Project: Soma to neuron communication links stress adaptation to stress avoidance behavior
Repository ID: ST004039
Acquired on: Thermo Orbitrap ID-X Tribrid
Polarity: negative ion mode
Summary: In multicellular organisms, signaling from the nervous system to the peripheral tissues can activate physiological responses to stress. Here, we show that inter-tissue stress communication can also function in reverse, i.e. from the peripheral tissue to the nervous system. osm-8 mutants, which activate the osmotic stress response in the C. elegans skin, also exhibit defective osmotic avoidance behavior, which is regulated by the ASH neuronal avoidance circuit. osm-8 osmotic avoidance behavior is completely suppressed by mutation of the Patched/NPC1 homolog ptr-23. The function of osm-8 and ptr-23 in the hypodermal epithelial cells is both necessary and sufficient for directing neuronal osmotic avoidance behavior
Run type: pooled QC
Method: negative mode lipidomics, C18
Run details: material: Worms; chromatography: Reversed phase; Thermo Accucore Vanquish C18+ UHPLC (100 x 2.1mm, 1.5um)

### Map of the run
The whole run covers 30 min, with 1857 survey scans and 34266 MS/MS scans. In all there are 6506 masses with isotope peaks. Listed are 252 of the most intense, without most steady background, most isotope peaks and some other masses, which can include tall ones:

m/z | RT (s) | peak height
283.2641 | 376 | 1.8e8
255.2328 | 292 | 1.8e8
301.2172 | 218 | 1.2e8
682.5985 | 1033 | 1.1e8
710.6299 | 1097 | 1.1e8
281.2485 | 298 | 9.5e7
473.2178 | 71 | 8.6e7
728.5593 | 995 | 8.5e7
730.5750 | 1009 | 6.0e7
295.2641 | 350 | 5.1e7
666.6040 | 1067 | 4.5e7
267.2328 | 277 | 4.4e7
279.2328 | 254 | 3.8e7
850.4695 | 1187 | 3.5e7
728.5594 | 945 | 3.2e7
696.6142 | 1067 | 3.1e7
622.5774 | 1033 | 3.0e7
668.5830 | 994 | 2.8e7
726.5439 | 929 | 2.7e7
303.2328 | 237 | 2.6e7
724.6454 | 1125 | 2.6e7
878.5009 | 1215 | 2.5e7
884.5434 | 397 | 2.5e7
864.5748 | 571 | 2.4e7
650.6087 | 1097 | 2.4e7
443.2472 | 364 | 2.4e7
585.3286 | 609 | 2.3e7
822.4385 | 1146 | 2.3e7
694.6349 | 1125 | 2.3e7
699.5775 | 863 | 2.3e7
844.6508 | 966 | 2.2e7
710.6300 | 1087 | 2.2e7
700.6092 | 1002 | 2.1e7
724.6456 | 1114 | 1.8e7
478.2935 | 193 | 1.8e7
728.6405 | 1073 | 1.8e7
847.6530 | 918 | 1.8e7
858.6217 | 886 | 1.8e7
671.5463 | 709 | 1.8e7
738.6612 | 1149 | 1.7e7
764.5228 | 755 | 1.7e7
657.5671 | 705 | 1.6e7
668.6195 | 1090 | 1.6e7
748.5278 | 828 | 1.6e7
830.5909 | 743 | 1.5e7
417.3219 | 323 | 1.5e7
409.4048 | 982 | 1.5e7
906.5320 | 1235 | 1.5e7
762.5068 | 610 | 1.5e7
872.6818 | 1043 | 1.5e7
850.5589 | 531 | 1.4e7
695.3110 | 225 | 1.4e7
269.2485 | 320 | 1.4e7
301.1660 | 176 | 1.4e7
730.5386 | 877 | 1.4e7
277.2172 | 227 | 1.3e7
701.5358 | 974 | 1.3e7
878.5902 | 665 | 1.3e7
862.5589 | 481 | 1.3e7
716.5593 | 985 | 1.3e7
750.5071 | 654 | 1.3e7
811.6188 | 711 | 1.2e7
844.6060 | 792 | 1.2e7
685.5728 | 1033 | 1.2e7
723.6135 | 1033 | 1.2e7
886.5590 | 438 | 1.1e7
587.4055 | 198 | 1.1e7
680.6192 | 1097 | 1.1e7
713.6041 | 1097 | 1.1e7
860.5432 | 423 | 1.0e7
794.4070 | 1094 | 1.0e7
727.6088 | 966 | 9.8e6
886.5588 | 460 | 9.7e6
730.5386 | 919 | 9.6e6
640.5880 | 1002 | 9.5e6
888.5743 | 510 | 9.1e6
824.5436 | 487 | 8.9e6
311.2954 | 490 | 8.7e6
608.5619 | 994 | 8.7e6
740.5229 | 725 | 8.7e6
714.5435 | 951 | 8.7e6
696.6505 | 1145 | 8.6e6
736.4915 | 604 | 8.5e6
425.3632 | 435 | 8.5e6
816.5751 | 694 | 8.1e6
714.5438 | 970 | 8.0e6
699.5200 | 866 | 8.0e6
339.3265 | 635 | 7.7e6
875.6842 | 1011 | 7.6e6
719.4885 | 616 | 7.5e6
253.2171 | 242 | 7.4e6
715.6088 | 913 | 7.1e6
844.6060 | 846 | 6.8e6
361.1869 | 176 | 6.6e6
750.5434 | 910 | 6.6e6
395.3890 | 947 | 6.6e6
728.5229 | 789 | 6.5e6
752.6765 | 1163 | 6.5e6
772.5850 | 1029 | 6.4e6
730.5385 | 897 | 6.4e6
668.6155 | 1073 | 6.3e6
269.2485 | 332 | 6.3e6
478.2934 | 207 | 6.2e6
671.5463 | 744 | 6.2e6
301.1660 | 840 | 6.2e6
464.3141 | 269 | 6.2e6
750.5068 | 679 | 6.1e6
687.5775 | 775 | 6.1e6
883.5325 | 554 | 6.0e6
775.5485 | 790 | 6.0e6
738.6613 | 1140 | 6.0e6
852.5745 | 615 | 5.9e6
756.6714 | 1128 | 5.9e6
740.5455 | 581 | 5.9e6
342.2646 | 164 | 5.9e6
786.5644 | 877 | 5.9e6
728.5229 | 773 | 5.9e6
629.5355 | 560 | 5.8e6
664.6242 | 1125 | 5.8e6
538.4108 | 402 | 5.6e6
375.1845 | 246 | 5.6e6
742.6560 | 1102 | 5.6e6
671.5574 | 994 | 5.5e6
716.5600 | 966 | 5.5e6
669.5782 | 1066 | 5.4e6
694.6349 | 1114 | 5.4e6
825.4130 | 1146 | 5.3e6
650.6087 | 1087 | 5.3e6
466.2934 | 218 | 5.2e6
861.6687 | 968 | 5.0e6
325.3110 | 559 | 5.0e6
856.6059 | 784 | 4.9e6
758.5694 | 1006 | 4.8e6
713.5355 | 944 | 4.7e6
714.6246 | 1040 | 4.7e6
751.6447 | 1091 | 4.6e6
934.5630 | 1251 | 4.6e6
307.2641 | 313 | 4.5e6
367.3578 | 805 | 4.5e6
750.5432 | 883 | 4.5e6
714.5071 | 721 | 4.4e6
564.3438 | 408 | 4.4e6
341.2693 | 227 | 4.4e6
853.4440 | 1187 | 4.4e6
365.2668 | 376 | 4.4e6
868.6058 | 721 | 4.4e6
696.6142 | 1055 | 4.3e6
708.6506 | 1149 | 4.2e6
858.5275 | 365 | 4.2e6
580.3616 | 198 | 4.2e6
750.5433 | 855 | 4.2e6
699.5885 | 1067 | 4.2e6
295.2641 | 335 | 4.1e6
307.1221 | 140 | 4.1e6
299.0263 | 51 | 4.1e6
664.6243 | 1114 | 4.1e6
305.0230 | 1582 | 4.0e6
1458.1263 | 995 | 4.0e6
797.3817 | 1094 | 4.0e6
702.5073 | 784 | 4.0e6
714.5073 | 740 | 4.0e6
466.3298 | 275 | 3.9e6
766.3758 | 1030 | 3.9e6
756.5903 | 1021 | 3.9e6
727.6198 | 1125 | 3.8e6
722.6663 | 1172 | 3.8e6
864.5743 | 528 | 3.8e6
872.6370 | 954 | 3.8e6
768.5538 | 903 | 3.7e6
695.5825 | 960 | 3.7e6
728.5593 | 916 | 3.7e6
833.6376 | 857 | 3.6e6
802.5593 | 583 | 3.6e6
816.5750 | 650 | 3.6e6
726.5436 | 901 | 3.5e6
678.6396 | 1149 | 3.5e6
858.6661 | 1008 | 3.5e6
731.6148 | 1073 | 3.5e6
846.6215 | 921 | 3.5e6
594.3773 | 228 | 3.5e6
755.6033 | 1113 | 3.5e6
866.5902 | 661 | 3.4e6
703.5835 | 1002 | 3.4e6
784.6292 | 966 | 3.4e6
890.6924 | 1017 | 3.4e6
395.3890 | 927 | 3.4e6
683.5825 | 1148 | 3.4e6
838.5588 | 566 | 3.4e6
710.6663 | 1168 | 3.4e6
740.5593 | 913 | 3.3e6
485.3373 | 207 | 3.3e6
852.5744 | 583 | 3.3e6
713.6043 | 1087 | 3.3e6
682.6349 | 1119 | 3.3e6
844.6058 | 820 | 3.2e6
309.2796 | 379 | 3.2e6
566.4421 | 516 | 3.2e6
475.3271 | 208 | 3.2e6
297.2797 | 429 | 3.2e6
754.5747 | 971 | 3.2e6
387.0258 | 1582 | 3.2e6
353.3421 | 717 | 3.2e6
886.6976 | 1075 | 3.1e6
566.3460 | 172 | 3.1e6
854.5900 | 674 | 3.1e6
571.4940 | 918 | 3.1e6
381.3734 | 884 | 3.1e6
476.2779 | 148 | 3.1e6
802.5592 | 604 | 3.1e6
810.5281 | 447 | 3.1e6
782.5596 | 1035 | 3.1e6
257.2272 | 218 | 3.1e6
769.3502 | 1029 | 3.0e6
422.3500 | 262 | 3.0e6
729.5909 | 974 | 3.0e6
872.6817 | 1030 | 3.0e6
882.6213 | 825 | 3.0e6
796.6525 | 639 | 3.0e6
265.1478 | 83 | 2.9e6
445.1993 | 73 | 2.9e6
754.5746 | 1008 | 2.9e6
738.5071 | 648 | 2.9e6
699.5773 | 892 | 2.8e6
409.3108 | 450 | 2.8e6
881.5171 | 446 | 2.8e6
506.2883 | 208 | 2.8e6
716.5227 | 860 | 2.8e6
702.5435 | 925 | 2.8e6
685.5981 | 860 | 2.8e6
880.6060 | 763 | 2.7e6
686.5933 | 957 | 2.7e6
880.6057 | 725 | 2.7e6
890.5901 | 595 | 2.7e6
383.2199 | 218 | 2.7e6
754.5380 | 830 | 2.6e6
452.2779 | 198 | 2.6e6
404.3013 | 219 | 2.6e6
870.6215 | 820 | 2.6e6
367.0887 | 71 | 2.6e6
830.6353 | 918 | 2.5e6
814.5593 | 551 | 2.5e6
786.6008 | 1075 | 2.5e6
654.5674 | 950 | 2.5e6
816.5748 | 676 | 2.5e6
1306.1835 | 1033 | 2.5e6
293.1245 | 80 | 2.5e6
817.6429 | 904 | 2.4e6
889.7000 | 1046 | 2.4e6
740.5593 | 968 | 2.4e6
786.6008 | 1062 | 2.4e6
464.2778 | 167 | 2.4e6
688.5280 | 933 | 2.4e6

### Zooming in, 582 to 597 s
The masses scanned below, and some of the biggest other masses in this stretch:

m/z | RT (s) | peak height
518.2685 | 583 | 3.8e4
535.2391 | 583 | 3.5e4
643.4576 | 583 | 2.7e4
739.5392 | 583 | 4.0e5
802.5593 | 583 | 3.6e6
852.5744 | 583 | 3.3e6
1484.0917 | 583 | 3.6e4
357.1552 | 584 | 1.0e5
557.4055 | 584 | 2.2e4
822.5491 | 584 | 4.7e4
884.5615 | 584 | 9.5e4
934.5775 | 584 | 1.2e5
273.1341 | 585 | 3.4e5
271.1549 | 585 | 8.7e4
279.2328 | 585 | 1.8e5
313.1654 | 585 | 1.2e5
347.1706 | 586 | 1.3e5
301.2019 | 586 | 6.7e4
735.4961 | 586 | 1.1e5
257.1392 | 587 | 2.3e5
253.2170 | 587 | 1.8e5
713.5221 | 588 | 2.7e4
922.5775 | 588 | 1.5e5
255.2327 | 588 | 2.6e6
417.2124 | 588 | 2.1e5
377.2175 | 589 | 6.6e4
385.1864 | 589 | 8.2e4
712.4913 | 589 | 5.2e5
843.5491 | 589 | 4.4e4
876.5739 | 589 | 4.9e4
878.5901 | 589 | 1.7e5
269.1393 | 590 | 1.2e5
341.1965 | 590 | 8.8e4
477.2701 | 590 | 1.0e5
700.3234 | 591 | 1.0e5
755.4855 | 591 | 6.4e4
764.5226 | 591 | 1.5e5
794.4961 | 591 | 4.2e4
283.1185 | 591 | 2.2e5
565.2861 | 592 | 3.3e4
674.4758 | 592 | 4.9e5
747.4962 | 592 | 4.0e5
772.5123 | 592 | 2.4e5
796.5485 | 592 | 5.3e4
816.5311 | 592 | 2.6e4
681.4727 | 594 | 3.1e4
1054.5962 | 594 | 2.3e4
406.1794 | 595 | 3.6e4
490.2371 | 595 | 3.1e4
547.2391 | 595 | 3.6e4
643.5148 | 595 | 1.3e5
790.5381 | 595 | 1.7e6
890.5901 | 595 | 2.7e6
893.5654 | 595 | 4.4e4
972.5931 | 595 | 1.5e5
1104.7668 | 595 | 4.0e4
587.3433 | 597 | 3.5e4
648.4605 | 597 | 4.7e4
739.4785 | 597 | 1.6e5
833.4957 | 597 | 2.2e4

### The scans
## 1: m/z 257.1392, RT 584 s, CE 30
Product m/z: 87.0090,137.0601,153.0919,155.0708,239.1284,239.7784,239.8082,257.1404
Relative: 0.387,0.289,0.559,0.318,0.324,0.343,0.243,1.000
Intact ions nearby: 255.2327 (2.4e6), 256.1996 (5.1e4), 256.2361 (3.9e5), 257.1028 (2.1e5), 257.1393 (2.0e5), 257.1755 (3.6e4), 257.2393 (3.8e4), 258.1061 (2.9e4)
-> Ion formula probably C13H21O5-. Confidence 0.82. The spectrum may be mixed.
Ranked candidates for C13H22O5 [M-H]-: 10% CCC1OC2OC(C=CCO)C(O)C2(C)C1(C)O; 90% none of these
Peak formulas, by exact mass: m/z 257.1404 C13H21O5- precursor; m/z 239.1284 C13H19O4- (H2O lost); m/z 155.0708 C8H11O3-; m/z 153.0919 C9H13O2-; m/z 137.0601 C8H9O2-; m/z 87.0090 C3H3O3-

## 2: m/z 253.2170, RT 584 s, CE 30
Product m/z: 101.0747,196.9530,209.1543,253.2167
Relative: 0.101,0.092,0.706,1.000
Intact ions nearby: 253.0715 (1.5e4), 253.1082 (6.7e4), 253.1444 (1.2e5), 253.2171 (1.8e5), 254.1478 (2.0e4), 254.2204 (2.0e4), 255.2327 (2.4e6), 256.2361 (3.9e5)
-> Likely formula C16H30O2 ([M-H]-, ion C16H29O2-). Confidence 0.73. The spectrum may be mixed.
Peak formulas, by exact mass: m/z 253.2167 C16H29O2- precursor; m/z 209.1543 C13H21O2- (C3H8 lost)

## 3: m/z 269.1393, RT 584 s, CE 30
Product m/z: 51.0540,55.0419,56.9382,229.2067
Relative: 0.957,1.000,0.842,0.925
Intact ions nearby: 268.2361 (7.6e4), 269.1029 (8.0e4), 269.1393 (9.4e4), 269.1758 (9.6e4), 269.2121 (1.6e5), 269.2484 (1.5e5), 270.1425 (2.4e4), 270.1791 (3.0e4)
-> The ion is C14H21O5-. This scan alone may not settle the call. The spectrum may be mixed.

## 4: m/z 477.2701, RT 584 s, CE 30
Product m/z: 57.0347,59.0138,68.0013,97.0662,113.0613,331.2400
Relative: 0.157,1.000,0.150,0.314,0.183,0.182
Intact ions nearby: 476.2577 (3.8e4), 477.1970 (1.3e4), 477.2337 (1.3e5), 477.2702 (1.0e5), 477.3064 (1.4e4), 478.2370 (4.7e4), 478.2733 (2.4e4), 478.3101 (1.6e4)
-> Ion formula probably C23H41O10-. Another ion of the same compound would help confirm this. Confidence 0.75. The spectrum may be mixed.
Peak formulas, by exact mass: m/z 113.0613 C6H9O2-; m/z 97.0662 C6H9O-; m/z 59.0138 C2H3O2-; m/z 57.0347 C3H5O-

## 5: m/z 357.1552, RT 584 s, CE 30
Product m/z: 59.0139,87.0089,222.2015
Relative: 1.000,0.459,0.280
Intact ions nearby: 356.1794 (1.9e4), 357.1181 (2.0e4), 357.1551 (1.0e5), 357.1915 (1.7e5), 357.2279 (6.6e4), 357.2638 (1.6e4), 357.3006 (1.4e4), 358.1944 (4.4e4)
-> Ion formula probably C17H25O8-. Confidence 0.64. The spectrum may be mixed.
Peak formulas, by exact mass: m/z 87.0089 C3H3O3-; m/z 59.0139 C2H3O2-

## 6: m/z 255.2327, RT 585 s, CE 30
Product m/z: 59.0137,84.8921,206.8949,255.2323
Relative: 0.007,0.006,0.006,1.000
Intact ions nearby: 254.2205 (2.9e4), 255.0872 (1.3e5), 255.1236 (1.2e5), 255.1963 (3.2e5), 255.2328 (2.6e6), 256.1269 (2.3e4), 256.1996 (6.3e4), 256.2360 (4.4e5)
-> Ion formula probably C16H31O2-. May be an in-source fragment.

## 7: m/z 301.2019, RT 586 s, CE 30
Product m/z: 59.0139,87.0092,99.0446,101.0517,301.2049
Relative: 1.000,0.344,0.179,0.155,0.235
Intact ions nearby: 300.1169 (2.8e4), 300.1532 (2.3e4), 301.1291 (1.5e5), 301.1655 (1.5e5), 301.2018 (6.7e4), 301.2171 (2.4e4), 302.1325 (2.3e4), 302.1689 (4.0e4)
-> Ion formula probably C16H29O5-. Confidence 0.90. The spectrum may be mixed.
Peak formulas, by exact mass: m/z 301.2049 C16H29O5- precursor; m/z 99.0446 C5H7O2-; m/z 87.0092 C3H3O3-; m/z 59.0139 C2H3O2-

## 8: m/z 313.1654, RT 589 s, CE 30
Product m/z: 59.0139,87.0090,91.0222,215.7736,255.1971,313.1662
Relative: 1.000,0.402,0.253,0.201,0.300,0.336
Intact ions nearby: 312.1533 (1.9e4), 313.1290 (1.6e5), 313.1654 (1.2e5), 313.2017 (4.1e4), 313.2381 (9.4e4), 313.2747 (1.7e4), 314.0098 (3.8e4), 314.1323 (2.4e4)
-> Ion formula probably C16H25O6-. This scan alone may not settle the call. Confidence 0.85. The spectrum may be mixed.
Peak formulas, by exact mass: m/z 313.1662 C16H25O6- precursor; m/z 87.0090 C3H3O3-; m/z 59.0139 C2H3O2-

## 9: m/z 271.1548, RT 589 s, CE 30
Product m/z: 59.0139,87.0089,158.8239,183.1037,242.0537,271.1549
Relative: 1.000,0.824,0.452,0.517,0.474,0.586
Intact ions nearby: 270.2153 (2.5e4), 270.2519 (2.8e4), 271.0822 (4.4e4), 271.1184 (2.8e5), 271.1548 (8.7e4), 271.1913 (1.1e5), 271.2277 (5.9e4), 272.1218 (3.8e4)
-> Ion formula probably C14H23O5-. Confidence 0.80. The spectrum may be mixed.
Peak formulas, by exact mass: m/z 271.1549 C14H23O5- precursor; m/z 87.0089 C3H3O3-; m/z 59.0139 C2H3O2-

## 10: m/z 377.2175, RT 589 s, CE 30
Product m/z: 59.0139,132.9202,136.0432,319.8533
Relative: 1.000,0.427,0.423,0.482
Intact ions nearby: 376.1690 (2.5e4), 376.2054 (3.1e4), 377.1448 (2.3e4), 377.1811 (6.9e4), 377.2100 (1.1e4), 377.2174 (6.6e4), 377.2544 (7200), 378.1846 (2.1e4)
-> Ion formula probably C18H33O8-. Much of the strong signal is not assigned to this ion. The spectrum may be mixed.

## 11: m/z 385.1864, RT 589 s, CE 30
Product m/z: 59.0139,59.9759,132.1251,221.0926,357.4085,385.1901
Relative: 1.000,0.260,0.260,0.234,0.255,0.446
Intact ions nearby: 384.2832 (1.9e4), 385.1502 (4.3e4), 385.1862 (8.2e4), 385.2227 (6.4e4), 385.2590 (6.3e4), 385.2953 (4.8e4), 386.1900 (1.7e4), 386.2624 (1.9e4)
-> The ion is C19H29O8-. This scan alone may not settle the call. The spectrum may be mixed.

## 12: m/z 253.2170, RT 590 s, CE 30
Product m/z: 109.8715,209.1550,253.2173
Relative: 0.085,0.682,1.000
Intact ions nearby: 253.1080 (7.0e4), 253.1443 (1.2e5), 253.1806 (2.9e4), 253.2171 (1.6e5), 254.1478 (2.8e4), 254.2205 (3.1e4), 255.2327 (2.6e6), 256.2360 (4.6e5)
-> Likely formula C16H30O2 ([M-H]-, ion C16H29O2-). This scan alone may not settle the call. Confidence 0.72. The spectrum may be mixed.
Peak formulas, by exact mass: m/z 253.2173 C16H29O2- precursor; m/z 209.1550 C13H21O2- (C3H8 lost)

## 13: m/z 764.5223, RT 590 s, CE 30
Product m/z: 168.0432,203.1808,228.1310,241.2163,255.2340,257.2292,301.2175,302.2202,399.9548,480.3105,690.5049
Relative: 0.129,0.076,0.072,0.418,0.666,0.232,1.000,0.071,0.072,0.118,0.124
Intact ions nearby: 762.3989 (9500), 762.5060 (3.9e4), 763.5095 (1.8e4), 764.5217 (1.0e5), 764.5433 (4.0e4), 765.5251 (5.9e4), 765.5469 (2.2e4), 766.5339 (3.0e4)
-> Tentatively CCC=CCC=CCC=CCC=CCC=CCCCC(=O)OCC(COP(=O)(O)OCCN(C)C)OC(=O)CCCCCCCCCCCCCCC or a related isomer (C43H76NO8P, [M-H]-). Confidence 0.52. Class: Glycerophospholipids.
Ranked candidates for C43H76NO8P [M-H]-: 18% CCC=CCC=CCC=CCC=CCC=CCCCC(=O)OC(COC(=O)CCCCCCCCCCCCCCC)COP(=O)(O)OCCN(C)C; 18% CCC=CCC=CCC=CCC=CCC=CCCCC(=O)OCC(COP(=O)(O)OCCN(C)C)OC(=O)CCCCCCCCCCCCCCC; 3% CCC=CCC=CCC=CCC=CCCCCC(=O)OCC(COP(=O)(O)OCCN(C)C)OC(=O)CCCCCCCC=CCCCCCCCC; 61% none of these
Peak formulas, by exact mass: m/z 480.3105 C23H47NO7P-; m/z 301.2175 C20H29O2-; m/z 241.2163 C15H29O2-; m/z 203.1808 C15H23-; m/z 168.0432 C4H11NO4P-

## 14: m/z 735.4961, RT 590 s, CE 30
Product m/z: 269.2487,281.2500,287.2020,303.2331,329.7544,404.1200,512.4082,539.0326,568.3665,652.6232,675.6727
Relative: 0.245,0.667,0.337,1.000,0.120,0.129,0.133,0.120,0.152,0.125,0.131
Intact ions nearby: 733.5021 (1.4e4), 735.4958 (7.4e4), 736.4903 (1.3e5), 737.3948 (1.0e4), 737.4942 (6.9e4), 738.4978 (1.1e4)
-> Likely formula C42H73O8P ([M-H]-, ion C42H72O8P-). Confidence 0.78. Class: Glycerophospholipids.
Peak formulas, by exact mass: m/z 303.2331 C20H31O2-; m/z 287.2020 C19H27O2-; m/z 269.2487 C17H33O2-

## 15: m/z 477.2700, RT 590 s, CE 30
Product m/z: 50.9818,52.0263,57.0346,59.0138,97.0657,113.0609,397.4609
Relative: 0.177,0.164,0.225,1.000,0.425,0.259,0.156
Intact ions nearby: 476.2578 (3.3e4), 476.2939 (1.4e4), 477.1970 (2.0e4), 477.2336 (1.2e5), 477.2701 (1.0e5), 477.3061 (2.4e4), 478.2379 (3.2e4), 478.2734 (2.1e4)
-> Ion formula probably C23H41O10-. Another ion of the same compound would help confirm this. Confidence 0.79. The spectrum may be mixed.
Peak formulas, by exact mass: m/z 113.0609 C6H9O2-; m/z 97.0657 C6H9O-; m/z 59.0138 C2H3O2-; m/z 57.0346 C3H5O-

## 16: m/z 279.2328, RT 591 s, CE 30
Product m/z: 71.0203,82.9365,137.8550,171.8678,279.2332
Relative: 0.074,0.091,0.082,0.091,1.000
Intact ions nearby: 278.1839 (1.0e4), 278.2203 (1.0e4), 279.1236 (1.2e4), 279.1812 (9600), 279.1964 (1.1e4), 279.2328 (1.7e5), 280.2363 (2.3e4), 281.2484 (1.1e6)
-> Ion formula probably C18H31O2-. This scan alone may not settle the call.

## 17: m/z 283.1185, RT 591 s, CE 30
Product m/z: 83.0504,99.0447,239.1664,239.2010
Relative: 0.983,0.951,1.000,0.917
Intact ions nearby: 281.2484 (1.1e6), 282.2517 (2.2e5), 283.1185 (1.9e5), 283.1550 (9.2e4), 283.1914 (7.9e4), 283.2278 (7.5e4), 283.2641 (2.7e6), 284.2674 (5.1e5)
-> The ion is C14H19O6-. This scan alone may not settle the call. Confidence 0.91. The spectrum may be mixed.
Peak formulas, by exact mass: m/z 99.0447 C5H7O2-; m/z 83.0504 C5H7O-

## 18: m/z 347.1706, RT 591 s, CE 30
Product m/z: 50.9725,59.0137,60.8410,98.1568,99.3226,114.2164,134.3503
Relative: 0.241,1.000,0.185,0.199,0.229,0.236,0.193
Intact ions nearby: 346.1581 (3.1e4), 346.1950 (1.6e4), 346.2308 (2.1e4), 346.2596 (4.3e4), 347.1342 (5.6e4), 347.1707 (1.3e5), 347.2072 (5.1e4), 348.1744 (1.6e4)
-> The ion is C16H27O8-. This scan alone may not settle the call. Much of the strong signal is not assigned to this ion. The spectrum may be mixed.

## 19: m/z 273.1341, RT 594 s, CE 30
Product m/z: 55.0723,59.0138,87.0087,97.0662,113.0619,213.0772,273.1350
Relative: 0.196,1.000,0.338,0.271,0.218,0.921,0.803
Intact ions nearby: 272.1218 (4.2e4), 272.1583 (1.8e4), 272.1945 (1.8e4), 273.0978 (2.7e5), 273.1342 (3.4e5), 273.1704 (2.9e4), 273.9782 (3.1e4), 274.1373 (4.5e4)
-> The ion is C13H21O6-. Confidence 1.00.
Peak formulas, by exact mass: m/z 273.1350 C13H21O6- precursor; m/z 213.0772 C10H13O5- (C3H8O lost); m/z 97.0662 C6H9O-; m/z 87.0087 C3H3O3-; m/z 59.0138 C2H3O2-

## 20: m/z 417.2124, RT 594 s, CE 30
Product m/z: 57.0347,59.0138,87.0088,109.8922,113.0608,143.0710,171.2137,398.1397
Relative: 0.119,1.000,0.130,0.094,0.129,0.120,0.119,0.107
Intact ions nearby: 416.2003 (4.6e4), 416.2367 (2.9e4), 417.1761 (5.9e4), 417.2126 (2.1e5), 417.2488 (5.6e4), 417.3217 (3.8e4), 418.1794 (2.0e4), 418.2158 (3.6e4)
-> The ion is C20H33O9-. Confidence 0.95.
Peak formulas, by exact mass: m/z 143.0710 C7H11O3-; m/z 113.0608 C6H9O2-; m/z 87.0088 C3H3O3-; m/z 59.0138 C2H3O2-; m/z 57.0347 C3H5O-

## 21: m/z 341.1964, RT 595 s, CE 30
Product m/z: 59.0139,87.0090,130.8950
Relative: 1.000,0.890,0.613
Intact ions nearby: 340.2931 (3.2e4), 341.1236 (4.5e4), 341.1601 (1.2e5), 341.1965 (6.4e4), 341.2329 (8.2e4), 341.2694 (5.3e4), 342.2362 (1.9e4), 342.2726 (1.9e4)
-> The ion is C18H29O6-. Confidence 0.90.
Peak formulas, by exact mass: m/z 87.0090 C3H3O3-; m/z 59.0139 C2H3O2-

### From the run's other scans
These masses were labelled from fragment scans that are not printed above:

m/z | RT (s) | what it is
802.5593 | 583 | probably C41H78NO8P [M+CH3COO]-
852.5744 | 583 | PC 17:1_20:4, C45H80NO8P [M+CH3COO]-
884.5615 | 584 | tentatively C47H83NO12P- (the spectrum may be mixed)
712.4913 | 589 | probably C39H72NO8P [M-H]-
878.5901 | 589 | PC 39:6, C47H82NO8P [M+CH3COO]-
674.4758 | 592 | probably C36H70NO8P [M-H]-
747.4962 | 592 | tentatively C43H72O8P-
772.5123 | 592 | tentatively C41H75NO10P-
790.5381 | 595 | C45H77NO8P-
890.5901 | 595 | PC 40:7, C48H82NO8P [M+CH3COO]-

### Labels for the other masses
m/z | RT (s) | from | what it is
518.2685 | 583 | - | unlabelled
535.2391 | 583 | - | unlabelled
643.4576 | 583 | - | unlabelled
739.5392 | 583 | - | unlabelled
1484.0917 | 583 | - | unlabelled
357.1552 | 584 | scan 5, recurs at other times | tentatively C17H25O8- (the spectrum may be mixed) (perhaps background, or a peak's tail)
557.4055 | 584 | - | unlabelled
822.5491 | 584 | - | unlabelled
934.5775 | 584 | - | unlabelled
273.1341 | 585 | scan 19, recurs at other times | C13H21O6- (perhaps background, or a peak's tail)
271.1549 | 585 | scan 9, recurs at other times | tentatively C14H23O5- (the spectrum may be mixed) (perhaps background, or a peak's tail)
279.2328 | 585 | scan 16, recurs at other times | tentatively C18H31O2- (perhaps background, or a peak's tail)
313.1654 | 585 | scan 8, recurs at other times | tentatively C16H25O6- (the spectrum may be mixed) (perhaps background, or a peak's tail)
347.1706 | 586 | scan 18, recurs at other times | probably C16H27O8- (the spectrum may be mixed) (perhaps background, or a peak's tail)
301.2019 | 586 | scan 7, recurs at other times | tentatively C16H29O5- (the spectrum may be mixed) (perhaps background, or a peak's tail)
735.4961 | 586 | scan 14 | probably C42H73O8P [M-H]-
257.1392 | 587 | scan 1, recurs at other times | tentatively C13H21O5- (the spectrum may be mixed) (perhaps background, or a peak's tail)
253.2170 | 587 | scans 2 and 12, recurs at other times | probably C16H30O2 [M-H]- (the spectrum may be mixed) (perhaps background, or a peak's tail)
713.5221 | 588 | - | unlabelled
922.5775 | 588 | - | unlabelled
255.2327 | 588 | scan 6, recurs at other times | tentatively C16H31O2- (perhaps background, or a peak's tail)
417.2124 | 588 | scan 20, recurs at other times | C20H33O9- (perhaps background, or a peak's tail)
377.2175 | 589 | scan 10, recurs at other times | tentatively C18H33O8- (the spectrum may be mixed) (perhaps background, or a peak's tail)
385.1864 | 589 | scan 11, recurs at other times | probably C19H29O8- (the spectrum may be mixed) (perhaps background, or a peak's tail)
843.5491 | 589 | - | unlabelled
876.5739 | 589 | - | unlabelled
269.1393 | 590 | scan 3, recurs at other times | probably C14H21O5- (the spectrum may be mixed) (perhaps background, or a peak's tail)
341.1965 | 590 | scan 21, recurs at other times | C18H29O6- (perhaps background, or a peak's tail)
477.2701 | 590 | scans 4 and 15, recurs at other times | tentatively C23H41O10- (the spectrum may be mixed) (perhaps background, or a peak's tail)
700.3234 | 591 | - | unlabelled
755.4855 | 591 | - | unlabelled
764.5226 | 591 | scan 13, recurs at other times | tentatively CCC=CCC=CCC=CCC=CCC=CCCCC(=O)OCC(COP(=O)(O)OCCN(C)C)OC(=O)CCCCCCCCCCCCCCC or an isomer, C43H76NO8P [M-H]- (perhaps background, or a peak's tail)
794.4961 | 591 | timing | probably [M-H+CH3COONa]- of the molecule that gives 712.4913 (C39H72NO8P)
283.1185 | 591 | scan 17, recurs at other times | probably C14H19O6- (the spectrum may be mixed) (perhaps background, or a peak's tail)
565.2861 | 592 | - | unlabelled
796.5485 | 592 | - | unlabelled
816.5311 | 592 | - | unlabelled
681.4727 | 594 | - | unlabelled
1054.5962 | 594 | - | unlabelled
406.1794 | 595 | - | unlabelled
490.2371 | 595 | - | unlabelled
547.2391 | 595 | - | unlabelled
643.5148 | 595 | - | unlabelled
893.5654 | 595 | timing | probably [M+NO3]- of the molecule that gives 890.5901 (PC 40:7)
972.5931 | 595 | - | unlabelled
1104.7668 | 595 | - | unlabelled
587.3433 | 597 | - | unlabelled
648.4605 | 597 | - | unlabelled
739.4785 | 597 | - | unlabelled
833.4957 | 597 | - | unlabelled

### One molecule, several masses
- At 589 s, 2 masses probably come from one molecule, C39H72NO8P: 712.4913 [M-H]- and 794.4961 [M-H+CH3COONa]-.
- At 595 s, 2 masses probably come from one molecule, PC 40:7 (C48H82NO8P): 890.5901 [M+CH3COO]- and 893.5654 [M+NO3]-.